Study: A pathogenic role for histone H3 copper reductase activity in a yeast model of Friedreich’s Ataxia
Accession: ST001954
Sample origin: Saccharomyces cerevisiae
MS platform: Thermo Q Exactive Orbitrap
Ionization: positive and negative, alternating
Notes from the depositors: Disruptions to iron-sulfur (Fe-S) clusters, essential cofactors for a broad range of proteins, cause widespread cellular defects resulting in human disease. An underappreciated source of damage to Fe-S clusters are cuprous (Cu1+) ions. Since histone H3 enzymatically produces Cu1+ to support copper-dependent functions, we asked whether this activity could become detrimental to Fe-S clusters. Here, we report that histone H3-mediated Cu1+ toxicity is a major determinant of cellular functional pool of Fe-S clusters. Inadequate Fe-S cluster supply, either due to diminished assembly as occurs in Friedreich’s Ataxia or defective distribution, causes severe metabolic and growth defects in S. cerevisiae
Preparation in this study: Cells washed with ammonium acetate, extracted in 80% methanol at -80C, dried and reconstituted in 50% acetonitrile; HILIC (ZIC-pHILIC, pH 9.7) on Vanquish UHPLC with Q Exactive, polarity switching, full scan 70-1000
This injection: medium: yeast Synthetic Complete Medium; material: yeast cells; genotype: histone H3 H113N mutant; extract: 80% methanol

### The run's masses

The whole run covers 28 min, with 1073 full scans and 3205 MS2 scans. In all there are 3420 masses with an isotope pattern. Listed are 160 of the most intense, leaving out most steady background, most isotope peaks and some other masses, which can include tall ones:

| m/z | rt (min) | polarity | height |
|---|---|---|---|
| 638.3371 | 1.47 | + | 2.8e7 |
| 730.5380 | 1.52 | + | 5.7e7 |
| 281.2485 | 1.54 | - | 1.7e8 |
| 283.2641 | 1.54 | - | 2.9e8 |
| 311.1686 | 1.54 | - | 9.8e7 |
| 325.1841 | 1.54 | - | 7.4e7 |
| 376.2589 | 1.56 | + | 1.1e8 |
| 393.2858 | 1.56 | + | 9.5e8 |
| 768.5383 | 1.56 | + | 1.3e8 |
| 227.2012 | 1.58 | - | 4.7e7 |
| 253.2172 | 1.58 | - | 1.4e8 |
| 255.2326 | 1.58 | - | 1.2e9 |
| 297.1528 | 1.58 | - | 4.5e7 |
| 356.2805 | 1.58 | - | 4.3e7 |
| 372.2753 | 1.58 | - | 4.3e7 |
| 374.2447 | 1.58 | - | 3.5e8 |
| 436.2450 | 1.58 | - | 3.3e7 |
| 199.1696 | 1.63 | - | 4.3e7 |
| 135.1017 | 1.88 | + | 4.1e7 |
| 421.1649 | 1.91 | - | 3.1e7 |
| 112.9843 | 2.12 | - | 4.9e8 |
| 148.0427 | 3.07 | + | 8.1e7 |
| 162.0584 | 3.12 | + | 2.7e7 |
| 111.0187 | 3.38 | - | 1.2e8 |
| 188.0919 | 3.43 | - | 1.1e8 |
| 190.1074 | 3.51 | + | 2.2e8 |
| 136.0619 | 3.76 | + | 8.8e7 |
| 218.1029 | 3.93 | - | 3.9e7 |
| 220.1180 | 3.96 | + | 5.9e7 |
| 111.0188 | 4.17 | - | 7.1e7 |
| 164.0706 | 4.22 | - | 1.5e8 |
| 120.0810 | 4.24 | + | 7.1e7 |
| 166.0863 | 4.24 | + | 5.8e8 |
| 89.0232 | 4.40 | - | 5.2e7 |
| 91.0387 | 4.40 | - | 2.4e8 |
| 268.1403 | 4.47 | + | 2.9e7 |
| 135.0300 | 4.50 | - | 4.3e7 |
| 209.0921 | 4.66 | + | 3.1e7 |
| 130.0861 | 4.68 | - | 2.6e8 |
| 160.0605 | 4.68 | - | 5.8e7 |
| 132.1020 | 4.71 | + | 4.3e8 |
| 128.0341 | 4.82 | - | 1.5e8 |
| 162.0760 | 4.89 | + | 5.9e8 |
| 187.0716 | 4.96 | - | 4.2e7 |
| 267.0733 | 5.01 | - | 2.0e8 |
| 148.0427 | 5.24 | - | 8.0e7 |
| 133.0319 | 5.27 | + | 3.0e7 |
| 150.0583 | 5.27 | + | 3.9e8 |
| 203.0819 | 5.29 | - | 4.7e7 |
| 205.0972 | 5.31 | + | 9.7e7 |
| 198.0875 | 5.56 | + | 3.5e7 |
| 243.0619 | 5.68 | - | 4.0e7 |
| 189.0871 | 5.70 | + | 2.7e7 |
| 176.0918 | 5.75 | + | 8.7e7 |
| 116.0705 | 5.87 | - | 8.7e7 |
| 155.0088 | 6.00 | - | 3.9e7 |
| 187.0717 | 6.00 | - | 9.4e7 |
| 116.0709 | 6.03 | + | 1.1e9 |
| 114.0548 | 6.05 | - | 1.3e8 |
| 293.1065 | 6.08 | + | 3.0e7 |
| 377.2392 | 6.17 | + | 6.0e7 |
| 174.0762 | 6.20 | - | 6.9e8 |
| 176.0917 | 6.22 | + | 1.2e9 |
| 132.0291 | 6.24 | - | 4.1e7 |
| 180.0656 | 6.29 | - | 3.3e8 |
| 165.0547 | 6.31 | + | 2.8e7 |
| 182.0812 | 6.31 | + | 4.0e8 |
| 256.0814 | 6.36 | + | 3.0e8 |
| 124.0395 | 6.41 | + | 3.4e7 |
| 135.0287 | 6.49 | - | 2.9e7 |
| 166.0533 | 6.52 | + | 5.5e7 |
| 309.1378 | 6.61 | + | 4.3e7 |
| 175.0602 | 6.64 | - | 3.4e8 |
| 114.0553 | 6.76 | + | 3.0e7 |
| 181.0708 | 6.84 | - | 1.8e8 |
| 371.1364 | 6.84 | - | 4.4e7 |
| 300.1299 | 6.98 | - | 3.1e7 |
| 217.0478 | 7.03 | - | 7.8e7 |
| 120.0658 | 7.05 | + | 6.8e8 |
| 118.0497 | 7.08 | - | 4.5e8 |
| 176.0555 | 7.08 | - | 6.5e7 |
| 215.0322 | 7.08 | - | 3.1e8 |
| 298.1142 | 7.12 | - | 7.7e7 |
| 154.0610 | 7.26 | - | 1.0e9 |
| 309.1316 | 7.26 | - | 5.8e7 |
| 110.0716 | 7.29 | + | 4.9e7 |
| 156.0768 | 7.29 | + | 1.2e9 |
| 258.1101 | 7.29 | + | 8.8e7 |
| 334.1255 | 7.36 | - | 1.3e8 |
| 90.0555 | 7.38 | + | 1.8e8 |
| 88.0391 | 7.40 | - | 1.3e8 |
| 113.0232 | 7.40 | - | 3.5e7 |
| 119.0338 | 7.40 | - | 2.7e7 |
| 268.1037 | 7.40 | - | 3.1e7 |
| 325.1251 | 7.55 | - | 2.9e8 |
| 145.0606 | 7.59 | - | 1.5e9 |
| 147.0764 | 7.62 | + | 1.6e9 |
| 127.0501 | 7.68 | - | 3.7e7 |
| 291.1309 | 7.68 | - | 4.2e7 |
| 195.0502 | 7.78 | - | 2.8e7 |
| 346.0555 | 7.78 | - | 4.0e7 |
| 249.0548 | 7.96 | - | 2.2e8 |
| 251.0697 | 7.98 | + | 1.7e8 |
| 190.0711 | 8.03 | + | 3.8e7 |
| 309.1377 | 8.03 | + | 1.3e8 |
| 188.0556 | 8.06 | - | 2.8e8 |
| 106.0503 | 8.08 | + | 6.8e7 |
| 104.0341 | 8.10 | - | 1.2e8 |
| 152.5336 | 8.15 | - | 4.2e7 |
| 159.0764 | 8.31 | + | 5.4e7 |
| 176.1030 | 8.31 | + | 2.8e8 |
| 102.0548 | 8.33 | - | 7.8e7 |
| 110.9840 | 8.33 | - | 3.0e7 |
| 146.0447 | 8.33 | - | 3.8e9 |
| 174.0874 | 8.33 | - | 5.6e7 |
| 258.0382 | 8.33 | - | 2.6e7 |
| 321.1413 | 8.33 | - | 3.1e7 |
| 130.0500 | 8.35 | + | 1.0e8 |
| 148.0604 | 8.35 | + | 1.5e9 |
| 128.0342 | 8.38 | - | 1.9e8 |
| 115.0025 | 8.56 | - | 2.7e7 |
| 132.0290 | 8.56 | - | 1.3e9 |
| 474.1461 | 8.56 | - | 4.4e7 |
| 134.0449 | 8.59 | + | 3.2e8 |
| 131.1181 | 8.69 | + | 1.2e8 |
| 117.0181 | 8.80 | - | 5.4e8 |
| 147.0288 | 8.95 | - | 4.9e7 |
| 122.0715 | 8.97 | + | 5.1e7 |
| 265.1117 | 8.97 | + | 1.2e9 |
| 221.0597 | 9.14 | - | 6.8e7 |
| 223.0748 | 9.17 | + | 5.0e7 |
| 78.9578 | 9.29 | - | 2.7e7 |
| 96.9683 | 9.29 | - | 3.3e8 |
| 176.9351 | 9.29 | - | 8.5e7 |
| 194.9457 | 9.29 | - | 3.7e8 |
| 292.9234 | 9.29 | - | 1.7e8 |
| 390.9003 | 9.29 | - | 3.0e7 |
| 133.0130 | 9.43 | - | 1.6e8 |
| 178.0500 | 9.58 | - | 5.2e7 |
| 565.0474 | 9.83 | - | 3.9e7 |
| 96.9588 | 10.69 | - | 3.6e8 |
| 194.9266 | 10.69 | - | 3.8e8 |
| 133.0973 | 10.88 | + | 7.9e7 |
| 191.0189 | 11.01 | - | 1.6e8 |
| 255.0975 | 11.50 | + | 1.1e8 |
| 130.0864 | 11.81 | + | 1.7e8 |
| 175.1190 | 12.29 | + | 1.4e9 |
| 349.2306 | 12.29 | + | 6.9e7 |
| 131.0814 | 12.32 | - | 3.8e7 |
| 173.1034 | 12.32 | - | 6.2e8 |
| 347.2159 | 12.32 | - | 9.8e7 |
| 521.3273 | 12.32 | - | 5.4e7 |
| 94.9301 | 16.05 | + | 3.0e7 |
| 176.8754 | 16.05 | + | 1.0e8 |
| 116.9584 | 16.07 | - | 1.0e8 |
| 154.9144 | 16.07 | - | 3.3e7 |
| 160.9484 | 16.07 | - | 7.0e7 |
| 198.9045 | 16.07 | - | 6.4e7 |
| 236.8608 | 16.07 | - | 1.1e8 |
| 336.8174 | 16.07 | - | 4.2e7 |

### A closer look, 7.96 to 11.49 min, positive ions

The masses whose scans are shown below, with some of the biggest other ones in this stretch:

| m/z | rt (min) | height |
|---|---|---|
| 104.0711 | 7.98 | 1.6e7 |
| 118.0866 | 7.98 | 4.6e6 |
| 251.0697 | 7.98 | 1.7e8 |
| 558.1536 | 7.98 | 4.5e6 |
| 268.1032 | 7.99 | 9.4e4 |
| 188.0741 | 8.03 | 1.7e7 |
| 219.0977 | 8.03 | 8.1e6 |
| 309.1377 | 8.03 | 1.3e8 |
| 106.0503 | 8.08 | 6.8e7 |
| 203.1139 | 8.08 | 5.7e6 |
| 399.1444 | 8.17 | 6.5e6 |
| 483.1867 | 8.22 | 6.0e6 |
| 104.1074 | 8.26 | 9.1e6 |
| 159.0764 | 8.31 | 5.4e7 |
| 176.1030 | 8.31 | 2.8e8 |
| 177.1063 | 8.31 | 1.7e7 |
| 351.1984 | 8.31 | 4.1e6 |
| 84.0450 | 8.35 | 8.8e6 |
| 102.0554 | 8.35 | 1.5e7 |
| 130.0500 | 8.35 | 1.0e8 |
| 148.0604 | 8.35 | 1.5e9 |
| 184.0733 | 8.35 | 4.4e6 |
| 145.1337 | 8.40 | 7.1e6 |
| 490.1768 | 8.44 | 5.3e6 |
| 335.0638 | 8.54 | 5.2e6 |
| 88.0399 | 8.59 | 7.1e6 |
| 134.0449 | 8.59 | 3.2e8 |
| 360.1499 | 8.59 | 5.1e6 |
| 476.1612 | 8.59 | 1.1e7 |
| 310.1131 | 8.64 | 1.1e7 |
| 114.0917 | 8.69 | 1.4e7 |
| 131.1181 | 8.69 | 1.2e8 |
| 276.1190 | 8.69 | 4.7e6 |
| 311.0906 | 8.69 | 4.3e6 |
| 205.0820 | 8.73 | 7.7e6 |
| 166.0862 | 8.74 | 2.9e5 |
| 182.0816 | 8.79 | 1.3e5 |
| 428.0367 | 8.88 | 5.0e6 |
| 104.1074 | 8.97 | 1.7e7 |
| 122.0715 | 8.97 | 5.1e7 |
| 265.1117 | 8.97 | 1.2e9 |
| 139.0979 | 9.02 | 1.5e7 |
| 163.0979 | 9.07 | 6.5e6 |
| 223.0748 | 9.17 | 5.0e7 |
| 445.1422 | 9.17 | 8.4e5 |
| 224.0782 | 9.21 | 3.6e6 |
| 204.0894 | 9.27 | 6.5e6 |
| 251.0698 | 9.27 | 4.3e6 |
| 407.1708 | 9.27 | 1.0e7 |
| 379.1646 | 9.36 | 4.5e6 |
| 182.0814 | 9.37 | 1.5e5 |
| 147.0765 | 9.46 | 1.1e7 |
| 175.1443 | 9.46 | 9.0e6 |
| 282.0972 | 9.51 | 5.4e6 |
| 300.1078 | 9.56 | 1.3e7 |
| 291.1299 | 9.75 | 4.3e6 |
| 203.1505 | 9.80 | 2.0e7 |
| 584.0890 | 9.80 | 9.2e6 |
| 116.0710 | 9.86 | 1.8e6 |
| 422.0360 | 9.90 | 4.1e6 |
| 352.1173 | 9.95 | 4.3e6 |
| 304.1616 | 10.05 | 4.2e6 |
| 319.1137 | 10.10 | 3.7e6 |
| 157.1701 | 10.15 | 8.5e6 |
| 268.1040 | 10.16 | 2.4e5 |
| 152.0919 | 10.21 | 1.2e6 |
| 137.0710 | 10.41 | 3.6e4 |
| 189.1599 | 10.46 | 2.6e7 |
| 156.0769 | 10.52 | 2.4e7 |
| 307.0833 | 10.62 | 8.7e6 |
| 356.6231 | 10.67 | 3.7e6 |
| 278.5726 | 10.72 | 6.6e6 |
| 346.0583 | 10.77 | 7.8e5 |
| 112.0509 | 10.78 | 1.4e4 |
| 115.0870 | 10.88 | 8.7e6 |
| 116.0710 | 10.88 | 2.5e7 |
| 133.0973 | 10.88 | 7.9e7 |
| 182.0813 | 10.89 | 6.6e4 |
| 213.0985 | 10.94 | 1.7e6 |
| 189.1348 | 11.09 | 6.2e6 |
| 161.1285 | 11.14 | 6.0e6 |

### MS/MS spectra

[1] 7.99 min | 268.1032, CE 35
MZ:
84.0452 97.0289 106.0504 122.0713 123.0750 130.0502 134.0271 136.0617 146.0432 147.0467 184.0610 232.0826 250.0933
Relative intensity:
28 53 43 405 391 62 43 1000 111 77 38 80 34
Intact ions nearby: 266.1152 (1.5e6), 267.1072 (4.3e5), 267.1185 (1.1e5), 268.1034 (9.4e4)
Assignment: Tentatively Adenosine, Nc1ncnc2c1ncn2C1OC(CO)C(O)C1O or a related isomer (C10H13N5O4, [M+H]+). (p = 0.56).
Chance of each structure for C10H13N5O4 [M+H]+: 0.16 Adenosine, Nc1ncnc2c1ncn2C1OC(CO)C(O)C1O; 0.84 something else
Peaks: 232.0826 C10H10N5O2+ loss of 2 H2O; 136.0617 C5H6N5+; 130.0502 C5H8NO3+; 122.0713 C6H8N3+; 106.0504 C3H8NO3+; 97.0289 C5H5O2+

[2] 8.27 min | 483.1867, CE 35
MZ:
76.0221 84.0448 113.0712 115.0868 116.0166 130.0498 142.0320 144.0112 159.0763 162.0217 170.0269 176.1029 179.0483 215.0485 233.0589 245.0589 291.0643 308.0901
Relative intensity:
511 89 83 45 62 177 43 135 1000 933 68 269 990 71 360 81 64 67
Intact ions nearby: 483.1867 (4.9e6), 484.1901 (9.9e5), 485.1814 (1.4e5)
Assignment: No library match. Candidate ion formulas, none certain: C25H28FN4O3S+, score 0.25. Fragments with one fitting formula: 159.0763 C6H11N2O3+, 130.0498 C5H8NO3+, 113.0712 C5H9N2O+, 84.0448 C4H6NO+.

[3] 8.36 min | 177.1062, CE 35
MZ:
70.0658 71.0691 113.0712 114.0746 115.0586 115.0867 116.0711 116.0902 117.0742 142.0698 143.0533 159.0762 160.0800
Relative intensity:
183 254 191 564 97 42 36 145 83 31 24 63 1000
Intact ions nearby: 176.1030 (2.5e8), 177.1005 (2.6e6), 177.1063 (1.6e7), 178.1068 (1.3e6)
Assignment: Composition C6H14N3O3+; not identified further. The selected precursor is its M+1 isotope peak.

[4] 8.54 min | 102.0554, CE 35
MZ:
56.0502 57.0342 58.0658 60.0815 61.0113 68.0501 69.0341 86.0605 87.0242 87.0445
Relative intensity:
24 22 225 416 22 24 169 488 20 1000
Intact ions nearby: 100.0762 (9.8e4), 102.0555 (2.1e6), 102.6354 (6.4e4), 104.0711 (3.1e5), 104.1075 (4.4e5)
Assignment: Ion formula probably C4H8NO2+. May be an in-source fragment.

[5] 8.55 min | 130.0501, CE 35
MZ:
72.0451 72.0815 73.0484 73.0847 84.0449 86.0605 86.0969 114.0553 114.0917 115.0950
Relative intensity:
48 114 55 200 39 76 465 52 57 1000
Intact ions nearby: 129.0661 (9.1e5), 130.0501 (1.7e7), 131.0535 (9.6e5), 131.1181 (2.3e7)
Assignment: Ion formula probably C5H8NO3+. Much of the strong signal is not assigned to this ion.

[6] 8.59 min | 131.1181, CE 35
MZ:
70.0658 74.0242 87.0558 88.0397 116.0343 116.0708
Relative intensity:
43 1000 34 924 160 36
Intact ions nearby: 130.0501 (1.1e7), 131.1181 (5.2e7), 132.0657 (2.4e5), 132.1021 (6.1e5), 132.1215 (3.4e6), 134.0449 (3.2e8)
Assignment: Ion formula probably C6H15N2O+. Much of the strong signal is not assigned to this ion.

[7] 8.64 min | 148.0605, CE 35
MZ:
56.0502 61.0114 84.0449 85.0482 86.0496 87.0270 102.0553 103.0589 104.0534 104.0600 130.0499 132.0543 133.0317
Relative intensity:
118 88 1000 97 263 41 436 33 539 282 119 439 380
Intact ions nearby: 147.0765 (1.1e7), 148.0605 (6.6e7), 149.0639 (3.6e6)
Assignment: [M+H]+ of C5H9NO4, probably glutamic acid, NC(CCC(=O)O)C(=O)O. Much of the strong signal is not assigned to this ion.

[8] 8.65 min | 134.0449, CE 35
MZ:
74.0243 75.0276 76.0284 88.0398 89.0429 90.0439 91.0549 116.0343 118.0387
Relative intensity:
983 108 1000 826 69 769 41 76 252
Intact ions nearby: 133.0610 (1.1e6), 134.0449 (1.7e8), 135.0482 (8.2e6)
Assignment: Composition C4H8NO4+; not identified further. This scan alone may not settle the call. Much of the strong signal is not assigned to this ion.

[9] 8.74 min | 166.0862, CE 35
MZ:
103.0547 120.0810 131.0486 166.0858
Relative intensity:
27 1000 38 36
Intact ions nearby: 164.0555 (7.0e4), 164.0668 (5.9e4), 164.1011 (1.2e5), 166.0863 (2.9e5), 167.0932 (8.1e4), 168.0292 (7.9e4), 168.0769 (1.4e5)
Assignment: [M+H]+ of C9H11NO2; probably Phenylalanine, NC(Cc1ccccc1)C(=O)O or a near isomer. (p = 0.74).
Chance of each structure for C9H11NO2 [M+H]+: 0.47 Phenylalanine, NC(Cc1ccccc1)C(=O)O; 0.53 something else
Peaks: 166.0858 C9H12NO2+ (precursor); 120.0810 C8H10N+ loss of CH2O2

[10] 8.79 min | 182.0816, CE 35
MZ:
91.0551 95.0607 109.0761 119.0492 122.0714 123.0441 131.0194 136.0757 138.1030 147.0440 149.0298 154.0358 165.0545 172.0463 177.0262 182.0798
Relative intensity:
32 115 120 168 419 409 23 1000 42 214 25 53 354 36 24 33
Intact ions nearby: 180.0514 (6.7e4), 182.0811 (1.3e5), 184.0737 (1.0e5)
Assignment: [M+H]+ of C9H11NO3, probably Tyrosine, NC(Cc1ccc(O)cc1)C(=O)O. (p = 0.90). Likely class: Carboxylic acids and derivatives.
Chance of each structure for C9H11NO3 [M+H]+: 0.90 Tyrosine, NC(Cc1ccc(O)cc1)C(=O)O; 0.10 something else
Peaks: 182.0798 C9H12NO3+ (precursor); 165.0545 C9H9O3+ loss of NH3; 147.0440 C9H7O2+ loss of H2O + NH3; 136.0757 C8H10NO+ tyrosine immonium; 123.0441 C7H7O2+ loss of C2H5NO; 119.0492 C8H7O+ loss of CH5NO2

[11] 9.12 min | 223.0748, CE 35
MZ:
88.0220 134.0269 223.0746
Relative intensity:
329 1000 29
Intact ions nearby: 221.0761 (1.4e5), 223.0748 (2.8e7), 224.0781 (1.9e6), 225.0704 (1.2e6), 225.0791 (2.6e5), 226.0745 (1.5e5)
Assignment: [M+H]+ of C7H14N2O4S, probably Cystathionine, NC(CCSCC(N)C(=O)O)C(=O)O. (p = 0.89).
Chance of each structure for C7H14N2O4S [M+H]+: 0.89 Cystathionine, NC(CCSCC(N)C(=O)O)C(=O)O; 0.11 something else
Peaks: 223.0746 C7H15N2O4S+ (precursor); 134.0269 C4H8NO2S+ loss of C3H7NO2; 88.0220 C3H6NS+

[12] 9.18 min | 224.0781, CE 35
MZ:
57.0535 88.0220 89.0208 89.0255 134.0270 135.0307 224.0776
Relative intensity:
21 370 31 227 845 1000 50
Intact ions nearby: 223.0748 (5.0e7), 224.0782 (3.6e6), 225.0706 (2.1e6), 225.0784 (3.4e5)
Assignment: Composition C7H15N2O4S+; not identified further. The selected precursor is its M+1 isotope peak. (p = 0.98)

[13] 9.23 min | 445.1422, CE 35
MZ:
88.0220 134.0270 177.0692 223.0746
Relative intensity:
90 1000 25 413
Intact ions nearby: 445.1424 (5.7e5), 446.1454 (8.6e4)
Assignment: Appears at about the same time as scan 11, and the two masses fit one molecule, C7H14N2O4S, as [M+H]+ there and [2M+H]+ here. [2M+H]+ of C7H14N2O4S, probably Cystathionine, NC(CCSCC(N)C(=O)O)C(=O)O. This ion alone may not settle the call. (p = 0.83).
Peaks: 223.0746 C7H15N2O4S+; 134.0270 C4H8NO2S+; 88.0220 C3H6NS+

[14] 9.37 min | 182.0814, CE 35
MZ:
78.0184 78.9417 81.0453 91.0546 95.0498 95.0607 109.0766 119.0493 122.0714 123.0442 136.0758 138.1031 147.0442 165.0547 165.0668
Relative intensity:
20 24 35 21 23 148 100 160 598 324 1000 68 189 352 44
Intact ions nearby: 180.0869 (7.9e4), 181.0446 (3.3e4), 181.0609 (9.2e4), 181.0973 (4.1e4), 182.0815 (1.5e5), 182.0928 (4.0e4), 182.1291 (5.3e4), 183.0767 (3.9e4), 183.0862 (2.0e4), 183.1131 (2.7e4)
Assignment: [M+H]+ of C9H11NO3, probably Tyrosine, NC(Cc1ccc(O)cc1)C(=O)O. (p = 0.89). Likely class: Carboxylic acids and derivatives.
Chance of each structure for C9H11NO3 [M+H]+: 0.89 Tyrosine, NC(Cc1ccc(O)cc1)C(=O)O; 0.11 something else
Peaks: 165.0547 C9H9O3+ loss of NH3; 147.0442 C9H7O2+ loss of H2O + NH3; 136.0758 C8H10NO+ tyrosine immonium; 123.0442 C7H7O2+ loss of C2H5NO; 119.0493 C8H7O+ loss of CH5NO2

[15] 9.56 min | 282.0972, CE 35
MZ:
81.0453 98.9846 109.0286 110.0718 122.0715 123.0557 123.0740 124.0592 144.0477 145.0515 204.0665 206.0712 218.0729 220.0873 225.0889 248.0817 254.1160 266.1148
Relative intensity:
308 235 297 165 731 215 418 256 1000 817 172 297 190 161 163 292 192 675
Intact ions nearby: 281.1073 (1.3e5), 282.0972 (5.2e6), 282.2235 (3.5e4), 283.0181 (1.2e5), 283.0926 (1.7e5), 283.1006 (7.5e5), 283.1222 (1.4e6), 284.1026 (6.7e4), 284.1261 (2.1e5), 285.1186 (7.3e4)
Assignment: Composition C13H16NO6+; not identified further. This ion alone may not settle the call. Much of the strong signal is not assigned to this ion.

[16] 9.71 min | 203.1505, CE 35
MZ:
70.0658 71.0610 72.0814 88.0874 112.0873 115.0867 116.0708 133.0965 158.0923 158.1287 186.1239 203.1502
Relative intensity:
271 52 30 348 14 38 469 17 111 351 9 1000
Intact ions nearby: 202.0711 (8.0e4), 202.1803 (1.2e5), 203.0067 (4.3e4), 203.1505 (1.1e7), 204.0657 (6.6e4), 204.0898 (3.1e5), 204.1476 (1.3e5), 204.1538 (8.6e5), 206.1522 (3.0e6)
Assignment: [M+H]+ of C8H18N4O2; best candidate, uncertain: Symmetric dimethylarginine, CN=C(NC)NCCCC(N)C(=O)O. (p = 0.53). Likely class: Carboxylic acids and derivatives.
Chance of each structure for C8H18N4O2 [M+H]+: 0.53 Symmetric dimethylarginine, CN=C(NC)NCCCC(N)C(=O)O; 0.12 N,N-dimethylarginine, [H]N=C(NCCCC(N)C(=O)O)N(C)C; 0.35 something else
Peaks: 203.1502 C8H19N4O2+ (precursor); 158.1287 C7H16N3O+ loss of CH3NO; 158.0923 C6H12N3O2+ loss of C2H7N; 116.0708 C5H10NO2+ loss of C3H9N3; 115.0867 C5H11N2O+ loss of C3H8N2O; 88.0874 C3H10N3+; 72.0814 C4H10N+; 71.0610 C3H7N2+; 70.0658 C4H8N+

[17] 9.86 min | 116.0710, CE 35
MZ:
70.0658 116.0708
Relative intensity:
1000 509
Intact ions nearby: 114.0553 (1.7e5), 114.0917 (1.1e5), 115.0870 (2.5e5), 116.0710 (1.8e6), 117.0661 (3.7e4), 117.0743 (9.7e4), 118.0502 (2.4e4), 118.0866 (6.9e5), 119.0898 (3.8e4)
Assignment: [M+H]+ of C5H9NO2, probably Proline, O=C(O)C1CCCN1. (p = 0.78).
Chance of each structure for C5H9NO2 [M+H]+: 0.78 Proline, O=C(O)C1CCCN1; 0.22 something else
Peaks: 116.0708 C5H10NO2+ (precursor); 70.0658 C4H8N+ pyrrolinium (proline/pyrrolidine immonium)

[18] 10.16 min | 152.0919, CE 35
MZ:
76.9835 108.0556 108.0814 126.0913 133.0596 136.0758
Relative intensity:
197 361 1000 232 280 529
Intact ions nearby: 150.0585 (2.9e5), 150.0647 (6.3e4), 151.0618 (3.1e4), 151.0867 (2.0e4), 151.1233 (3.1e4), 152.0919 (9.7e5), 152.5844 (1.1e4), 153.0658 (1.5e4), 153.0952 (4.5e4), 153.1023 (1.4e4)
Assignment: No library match. Formula: undetermined. Fragments with one fitting formula: 108.0556 C5H6N3+.

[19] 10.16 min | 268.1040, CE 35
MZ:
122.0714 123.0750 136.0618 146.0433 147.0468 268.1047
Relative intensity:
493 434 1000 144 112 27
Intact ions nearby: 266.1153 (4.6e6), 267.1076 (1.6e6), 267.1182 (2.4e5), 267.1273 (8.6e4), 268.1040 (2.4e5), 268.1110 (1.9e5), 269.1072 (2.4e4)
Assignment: Tentatively Adenosine, Nc1ncnc2c1ncn2C1OC(CO)C(O)C1O or a related isomer (C10H13N5O4, [M+H]+). (p = 0.57).
Chance of each structure for C10H13N5O4 [M+H]+: 0.22 Adenosine, Nc1ncnc2c1ncn2C1OC(CO)C(O)C1O; 0.78 something else
Peaks: 268.1047 C10H14N5O4+ (precursor); 136.0618 C5H6N5+; 122.0714 C6H8N3+

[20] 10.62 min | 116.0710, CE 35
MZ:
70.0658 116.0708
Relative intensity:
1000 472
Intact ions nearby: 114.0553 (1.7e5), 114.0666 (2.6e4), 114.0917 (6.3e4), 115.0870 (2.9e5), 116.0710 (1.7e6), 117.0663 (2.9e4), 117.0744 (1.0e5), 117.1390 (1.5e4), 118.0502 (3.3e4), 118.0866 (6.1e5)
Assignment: [M+H]+ of C5H9NO2, probably Proline, O=C(O)C1CCCN1. (p = 0.73). Likely class: Carboxylic acids and derivatives. This scan alone may not settle the call.
Chance of each structure for C5H9NO2 [M+H]+: 0.73 Proline, O=C(O)C1CCCN1; 0.27 something else
Peaks: 116.0708 C5H10NO2+ (precursor); 70.0658 C4H8N+ pyrrolinium (proline/pyrrolidine immonium)

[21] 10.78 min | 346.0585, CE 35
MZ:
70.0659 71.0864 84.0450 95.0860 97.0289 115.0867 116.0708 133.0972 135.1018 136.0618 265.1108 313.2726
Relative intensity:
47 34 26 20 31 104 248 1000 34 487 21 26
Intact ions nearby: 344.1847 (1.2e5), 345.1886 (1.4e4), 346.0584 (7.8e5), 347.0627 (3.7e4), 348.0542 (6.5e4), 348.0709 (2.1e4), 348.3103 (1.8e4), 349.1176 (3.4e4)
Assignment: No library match. Formula: undetermined. Fragments with one fitting formula: 136.0618 C5H6N5+, 133.0972 C5H13N2O2+, 116.0708 C5H10NO2+, 115.0867 C5H11N2O+. Commonly read as 136.0618 (protonated adenine), though other structures fit.

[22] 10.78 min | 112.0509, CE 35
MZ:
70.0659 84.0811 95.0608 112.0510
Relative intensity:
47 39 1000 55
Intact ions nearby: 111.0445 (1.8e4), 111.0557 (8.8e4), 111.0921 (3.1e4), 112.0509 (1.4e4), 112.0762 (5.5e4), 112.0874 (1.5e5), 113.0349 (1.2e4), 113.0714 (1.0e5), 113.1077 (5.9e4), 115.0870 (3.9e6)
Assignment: Ion C4H6N3O+, likely [M+H]+ of C4H5N3O; structure open. Much of the strong signal is not assigned to this ion. The spectrum may be mixed.

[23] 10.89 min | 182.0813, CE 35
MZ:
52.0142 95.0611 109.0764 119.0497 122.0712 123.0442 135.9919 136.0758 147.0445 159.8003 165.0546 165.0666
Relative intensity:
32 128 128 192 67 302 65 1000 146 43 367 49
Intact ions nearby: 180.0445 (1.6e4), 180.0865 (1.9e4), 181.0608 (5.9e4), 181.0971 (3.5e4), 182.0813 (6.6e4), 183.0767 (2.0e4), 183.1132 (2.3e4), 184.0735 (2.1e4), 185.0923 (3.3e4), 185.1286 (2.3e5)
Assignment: [M+H]+, C9H11NO3, NC(Cc1ccc(O)cc1)C(=O)O, Tyrosine [level 2].
Peaks: 165.0546 C9H9O3+ loss of NH3; 147.0445 C9H7O2+ loss of H2O + NH3; 136.0758 C8H10NO+ loss of CH2O2; 123.0442 C7H7O2+ loss of C2H5NO; 119.0497 C8H7O+ loss of CH5NO2

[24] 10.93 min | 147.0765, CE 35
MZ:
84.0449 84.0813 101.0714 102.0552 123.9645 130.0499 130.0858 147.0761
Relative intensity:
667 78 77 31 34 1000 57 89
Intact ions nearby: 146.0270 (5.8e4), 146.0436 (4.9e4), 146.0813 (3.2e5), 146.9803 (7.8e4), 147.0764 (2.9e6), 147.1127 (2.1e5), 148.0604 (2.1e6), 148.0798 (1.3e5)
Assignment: C5H10N2O3, seen as [M+H]+. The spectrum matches Glutamine, N=C(O)CCC(N)C(=O)O (MSI level 2).
Peaks: 147.0761 C5H11N2O3+ (precursor); 130.0499 C5H8NO3+ loss of NH3; 102.0552 C4H8NO2+ loss of CH3NO; 101.0714 C4H9N2O+ loss of CH2O2; 84.0449 C4H6NO+ loss of CH5NO2

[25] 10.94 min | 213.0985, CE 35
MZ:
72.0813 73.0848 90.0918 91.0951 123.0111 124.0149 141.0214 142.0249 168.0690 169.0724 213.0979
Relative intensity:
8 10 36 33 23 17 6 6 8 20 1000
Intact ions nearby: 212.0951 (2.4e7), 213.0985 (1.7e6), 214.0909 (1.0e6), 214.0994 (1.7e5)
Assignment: Composition C7H18NO4S+; not identified further. The selected precursor is its M+1 isotope peak.

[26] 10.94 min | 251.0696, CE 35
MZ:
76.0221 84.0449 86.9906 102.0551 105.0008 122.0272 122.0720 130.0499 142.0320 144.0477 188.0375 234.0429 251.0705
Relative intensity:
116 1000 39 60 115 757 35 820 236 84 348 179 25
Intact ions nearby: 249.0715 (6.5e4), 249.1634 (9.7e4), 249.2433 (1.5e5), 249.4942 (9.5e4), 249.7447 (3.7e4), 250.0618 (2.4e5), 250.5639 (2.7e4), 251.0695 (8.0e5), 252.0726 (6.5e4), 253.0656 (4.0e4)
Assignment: Ion C8H15N2O5S+, likely [M+H]+ of C8H14N2O5S; structure open. (p = 1.00). Likely class: Carboxylic acids and derivatives.
Peaks: 251.0705 C8H15N2O5S+ (precursor); 234.0429 C8H12NO5S+ loss of NH3; 188.0375 C7H10NO3S+ loss of CH5NO2; 144.0477 C6H10NOS+; 142.0320 C6H8NOS+; 130.0499 C5H8NO3+; 122.0272 C3H8NO2S+; 105.0008 C3H5O2S+; 102.0551 C4H8NO2+; 84.0449 C4H6NO+; 76.0221 C2H6NS+

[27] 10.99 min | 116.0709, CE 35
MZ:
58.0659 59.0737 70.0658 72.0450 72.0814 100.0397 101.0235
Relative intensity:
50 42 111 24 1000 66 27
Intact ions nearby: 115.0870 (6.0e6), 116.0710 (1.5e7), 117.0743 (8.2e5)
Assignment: Composition C5H10NO2+; not identified further. (p = 1.00).
Peaks: 100.0397 C4H6NO2+ loss of CH4; 72.0814 C4H10N+ loss of CO2; 70.0658 C4H8N+ loss of CH2O2; 58.0659 C3H8N+ loss of C2H2O2

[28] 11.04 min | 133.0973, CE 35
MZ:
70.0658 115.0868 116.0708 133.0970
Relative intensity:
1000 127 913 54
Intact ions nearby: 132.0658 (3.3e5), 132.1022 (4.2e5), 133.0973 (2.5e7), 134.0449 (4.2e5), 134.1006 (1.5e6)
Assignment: This mass peaks at the same time as that of scan 20, and together they fit one molecule, C5H9NO2, as [M+H]+ there and [M+NH4]+ here. That would make the ion C5H13N2O2+.
Chance of each structure for C5H12N2O2 [M+H]+: 0.45 Ornithine, NCCCC(N)C(=O)O; 0.55 something else
Peaks: 133.0970 C5H13N2O2+ (precursor); 116.0708 C5H10NO2+ loss of NH3; 115.0868 C5H11N2O+ loss of H2O; 70.0658 C4H8N+ loss of CH5NO2

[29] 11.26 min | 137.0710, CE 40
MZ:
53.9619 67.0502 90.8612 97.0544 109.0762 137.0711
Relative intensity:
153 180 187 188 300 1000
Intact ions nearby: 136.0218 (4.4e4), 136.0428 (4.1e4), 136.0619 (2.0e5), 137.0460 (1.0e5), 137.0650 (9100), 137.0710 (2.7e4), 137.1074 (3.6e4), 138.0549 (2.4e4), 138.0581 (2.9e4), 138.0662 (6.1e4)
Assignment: Composition C7H9N2O+; not identified further. The spectrum may be mixed.

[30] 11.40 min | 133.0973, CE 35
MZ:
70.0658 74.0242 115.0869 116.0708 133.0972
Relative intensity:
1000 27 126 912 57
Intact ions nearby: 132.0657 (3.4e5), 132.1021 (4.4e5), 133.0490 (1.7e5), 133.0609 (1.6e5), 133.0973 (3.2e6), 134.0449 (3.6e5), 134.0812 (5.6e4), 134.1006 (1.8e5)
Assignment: This mass peaks at the same time as that of scan 20, and together they fit one molecule, C5H9NO2, as [M+H]+ there and [M+NH4]+ here. That would make the ion C5H13N2O2+.
Chance of each structure for C5H12N2O2 [M+H]+: 0.45 Ornithine, NCCCC(N)C(=O)O; 0.55 something else
Peaks: 133.0972 C5H13N2O2+ (precursor); 116.0708 C5H10NO2+ loss of NH3; 115.0869 C5H11N2O+ loss of H2O; 70.0658 C4H8N+ loss of CH5NO2

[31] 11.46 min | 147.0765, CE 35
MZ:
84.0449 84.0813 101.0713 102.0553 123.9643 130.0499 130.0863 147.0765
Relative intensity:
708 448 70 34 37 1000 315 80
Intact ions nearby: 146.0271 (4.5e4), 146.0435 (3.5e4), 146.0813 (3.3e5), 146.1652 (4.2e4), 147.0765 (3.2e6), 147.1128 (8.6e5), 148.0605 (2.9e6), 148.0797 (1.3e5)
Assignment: [M+H]+, C5H10N2O3, NC(CCC(=N)O)C(=O)O, Glutamine [level 2].
Peaks: 147.0765 C5H11N2O3+ (precursor); 130.0499 C5H8NO3+ loss of NH3; 102.0553 C4H8NO2+ loss of CH3NO; 101.0713 C4H9N2O+ loss of CH2O2; 84.0449 C4H6NO+ loss of CH5NO2

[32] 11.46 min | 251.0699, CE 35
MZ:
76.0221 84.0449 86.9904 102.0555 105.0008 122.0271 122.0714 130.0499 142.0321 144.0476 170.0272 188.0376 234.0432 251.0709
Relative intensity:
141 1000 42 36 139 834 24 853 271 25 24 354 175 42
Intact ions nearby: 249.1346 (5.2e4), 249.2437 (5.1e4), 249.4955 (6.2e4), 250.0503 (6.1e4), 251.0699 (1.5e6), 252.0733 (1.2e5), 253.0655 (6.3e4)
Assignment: Ion C8H15N2O5S+, likely [M+H]+ of C8H14N2O5S; structure open. (p = 1.00).
Peaks: 251.0709 C8H15N2O5S+ (precursor); 234.0432 C8H12NO5S+ loss of NH3; 188.0376 C7H10NO3S+ loss of CH5NO2; 142.0321 C6H8NOS+; 130.0499 C5H8NO3+; 122.0271 C3H8NO2S+; 105.0008 C3H5O2S+; 86.9904 C3H3OS+; 84.0449 C4H6NO+; 76.0221 C2H6NS+

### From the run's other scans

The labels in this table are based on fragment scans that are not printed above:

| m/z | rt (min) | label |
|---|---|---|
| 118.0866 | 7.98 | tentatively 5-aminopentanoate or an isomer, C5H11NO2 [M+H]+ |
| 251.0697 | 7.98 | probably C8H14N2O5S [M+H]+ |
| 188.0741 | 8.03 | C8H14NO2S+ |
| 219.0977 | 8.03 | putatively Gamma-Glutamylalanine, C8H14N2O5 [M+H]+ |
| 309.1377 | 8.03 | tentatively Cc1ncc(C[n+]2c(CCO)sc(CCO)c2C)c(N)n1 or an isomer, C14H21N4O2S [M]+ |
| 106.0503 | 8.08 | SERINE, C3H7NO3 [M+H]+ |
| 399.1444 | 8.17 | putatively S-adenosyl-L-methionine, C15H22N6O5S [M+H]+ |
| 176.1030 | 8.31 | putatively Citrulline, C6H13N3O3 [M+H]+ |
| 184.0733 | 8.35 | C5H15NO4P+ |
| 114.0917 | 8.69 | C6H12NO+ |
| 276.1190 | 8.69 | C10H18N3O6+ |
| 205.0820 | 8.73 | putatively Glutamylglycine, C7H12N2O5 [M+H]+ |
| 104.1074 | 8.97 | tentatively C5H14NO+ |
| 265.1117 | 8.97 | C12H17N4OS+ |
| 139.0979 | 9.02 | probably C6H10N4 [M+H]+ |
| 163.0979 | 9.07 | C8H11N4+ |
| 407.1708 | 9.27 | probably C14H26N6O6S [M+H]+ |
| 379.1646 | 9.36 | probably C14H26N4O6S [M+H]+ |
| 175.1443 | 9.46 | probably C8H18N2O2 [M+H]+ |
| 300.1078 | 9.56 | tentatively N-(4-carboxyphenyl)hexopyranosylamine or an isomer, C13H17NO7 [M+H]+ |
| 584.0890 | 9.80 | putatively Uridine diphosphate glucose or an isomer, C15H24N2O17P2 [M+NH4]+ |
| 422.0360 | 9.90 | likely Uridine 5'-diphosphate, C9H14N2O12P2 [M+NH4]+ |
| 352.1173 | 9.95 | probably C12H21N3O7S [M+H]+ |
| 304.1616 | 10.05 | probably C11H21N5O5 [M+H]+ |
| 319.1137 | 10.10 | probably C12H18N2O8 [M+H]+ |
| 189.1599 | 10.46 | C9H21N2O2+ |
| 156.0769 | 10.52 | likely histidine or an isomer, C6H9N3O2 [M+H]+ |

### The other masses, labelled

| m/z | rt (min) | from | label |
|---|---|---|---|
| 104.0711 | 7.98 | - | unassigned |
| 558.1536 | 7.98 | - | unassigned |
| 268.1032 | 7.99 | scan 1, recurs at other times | tentatively Adenosine or an isomer, C10H13N5O4 [M+H]+ (perhaps background, or a peak's tail) |
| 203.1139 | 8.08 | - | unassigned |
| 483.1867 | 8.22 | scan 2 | unassigned |
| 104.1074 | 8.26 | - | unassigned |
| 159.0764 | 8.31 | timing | probably [M+H-NH3]+ of the molecule that gives 176.1030 (putatively Citrulline) |
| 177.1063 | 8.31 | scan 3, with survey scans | probably an isotope peak of 176.1030 |
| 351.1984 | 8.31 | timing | probably [2M+H]+ of the molecule that gives 176.1030 (putatively Citrulline) |
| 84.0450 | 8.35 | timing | probably an in-source fragment of the molecule that gives 148.0604 (likely glutamic acid) |
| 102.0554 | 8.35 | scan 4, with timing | C4H8NO2+, probably an in-source fragment of the molecule that gives 148.0604 (likely glutamic acid) |
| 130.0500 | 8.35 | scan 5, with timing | C5H8NO3+, probably an in-source fragment of the molecule that gives 148.0604 (likely glutamic acid) |
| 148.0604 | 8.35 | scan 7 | likely glutamic acid, C5H9NO4 [M+H]+ (the spectrum may be mixed) |
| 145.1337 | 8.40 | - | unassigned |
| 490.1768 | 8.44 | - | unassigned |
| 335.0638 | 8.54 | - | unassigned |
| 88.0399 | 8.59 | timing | probably an in-source fragment of the molecule that gives 134.0449 (C4H8NO4+) |
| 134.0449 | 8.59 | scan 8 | probably C4H8NO4+ (the spectrum may be mixed) |
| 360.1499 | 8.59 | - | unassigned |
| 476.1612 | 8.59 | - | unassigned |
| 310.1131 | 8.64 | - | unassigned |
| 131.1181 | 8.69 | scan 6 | tentatively C6H15N2O+ (the spectrum may be mixed) |
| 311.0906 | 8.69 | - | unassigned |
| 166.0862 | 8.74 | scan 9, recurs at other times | likely Phenylalanine or an isomer, C9H11NO2 [M+H]+ (perhaps background, or a peak's tail) |
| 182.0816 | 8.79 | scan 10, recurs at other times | likely Tyrosine, C9H11NO3 [M+H]+ (perhaps background, or a peak's tail) |
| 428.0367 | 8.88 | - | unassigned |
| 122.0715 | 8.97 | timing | probably [M+H-NH3]+ of the molecule that gives 139.0979 (C6H10N4) |
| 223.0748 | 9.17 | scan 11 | likely Cystathionine, C7H14N2O4S [M+H]+ |
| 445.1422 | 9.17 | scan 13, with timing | probably [2M+H]+ of the molecule that gives 223.0748 (likely Cystathionine) |
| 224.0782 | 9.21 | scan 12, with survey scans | probably an isotope peak of 223.0748 |
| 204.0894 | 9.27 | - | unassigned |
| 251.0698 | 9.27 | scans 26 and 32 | probably C8H14N2O5S [M+H]+ |
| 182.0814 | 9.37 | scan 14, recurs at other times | likely Tyrosine, C9H11NO3 [M+H]+ (perhaps background, or a peak's tail) |
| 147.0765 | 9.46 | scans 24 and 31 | putatively Glutamine, C5H10N2O3 [M+H]+ |
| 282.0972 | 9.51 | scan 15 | probably C13H16NO6+ (the spectrum may be mixed) |
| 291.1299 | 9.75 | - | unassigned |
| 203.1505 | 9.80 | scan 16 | tentatively Symmetric dimethylarginine, C8H18N4O2 [M+H]+ |
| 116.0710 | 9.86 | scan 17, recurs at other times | likely Proline, C5H9NO2 [M+H]+ (perhaps background, or a peak's tail) |
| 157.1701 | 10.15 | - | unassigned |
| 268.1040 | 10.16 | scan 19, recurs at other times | tentatively Adenosine or an isomer, C10H13N5O4 [M+H]+ (perhaps background, or a peak's tail) |
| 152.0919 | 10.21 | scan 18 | unassigned |
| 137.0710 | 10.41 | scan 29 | probably C7H9N2O+ (the spectrum may be mixed) |
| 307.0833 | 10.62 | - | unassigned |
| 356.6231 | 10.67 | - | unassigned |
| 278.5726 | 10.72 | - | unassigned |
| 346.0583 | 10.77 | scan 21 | unassigned |
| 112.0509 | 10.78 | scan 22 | probably C4H5N3O [M+H]+ (the spectrum may be mixed) |
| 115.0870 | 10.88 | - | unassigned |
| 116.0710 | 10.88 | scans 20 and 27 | likely Proline, C5H9NO2 [M+H]+ |
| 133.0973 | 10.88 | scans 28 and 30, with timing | probably [M+NH4]+ of the molecule that gives 116.0710 (likely Proline) |
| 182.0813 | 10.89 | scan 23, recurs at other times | putatively Tyrosine, C9H11NO3 [M+H]+ (perhaps background, or a peak's tail) |
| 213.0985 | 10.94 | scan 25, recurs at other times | perhaps an isotope peak of C7H18NO4S+ (perhaps background, or a peak's tail) |
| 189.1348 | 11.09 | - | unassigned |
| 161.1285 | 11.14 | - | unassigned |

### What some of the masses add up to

- At 8.31 min, 3 masses probably come from one molecule, putatively Citrulline (C6H13N3O3): 176.1030 [M+H]+, 351.1984 [2M+H]+ and 159.0764 [M+H-NH3]+.
- At 8.35 min, 4 masses probably come from one molecule, likely glutamic acid (C5H9NO4): 148.0604 [M+H]+, 84.0450 fragment, 102.0554 fragment and 130.0500 fragment.
- At 9.02 min, 2 masses probably come from one molecule, C6H10N4: 139.0979 [M+H]+ and 122.0715 [M+H-NH3]+.
- At 9.17 min, 2 masses probably come from one molecule, likely Cystathionine (C7H14N2O4S): 223.0748 [M+H]+ and 445.1422 [2M+H]+.
- At 10.88 min, 2 masses probably come from one molecule, likely Proline (C5H9NO2): 116.0710 [M+H]+ and 133.0973 [M+NH4]+.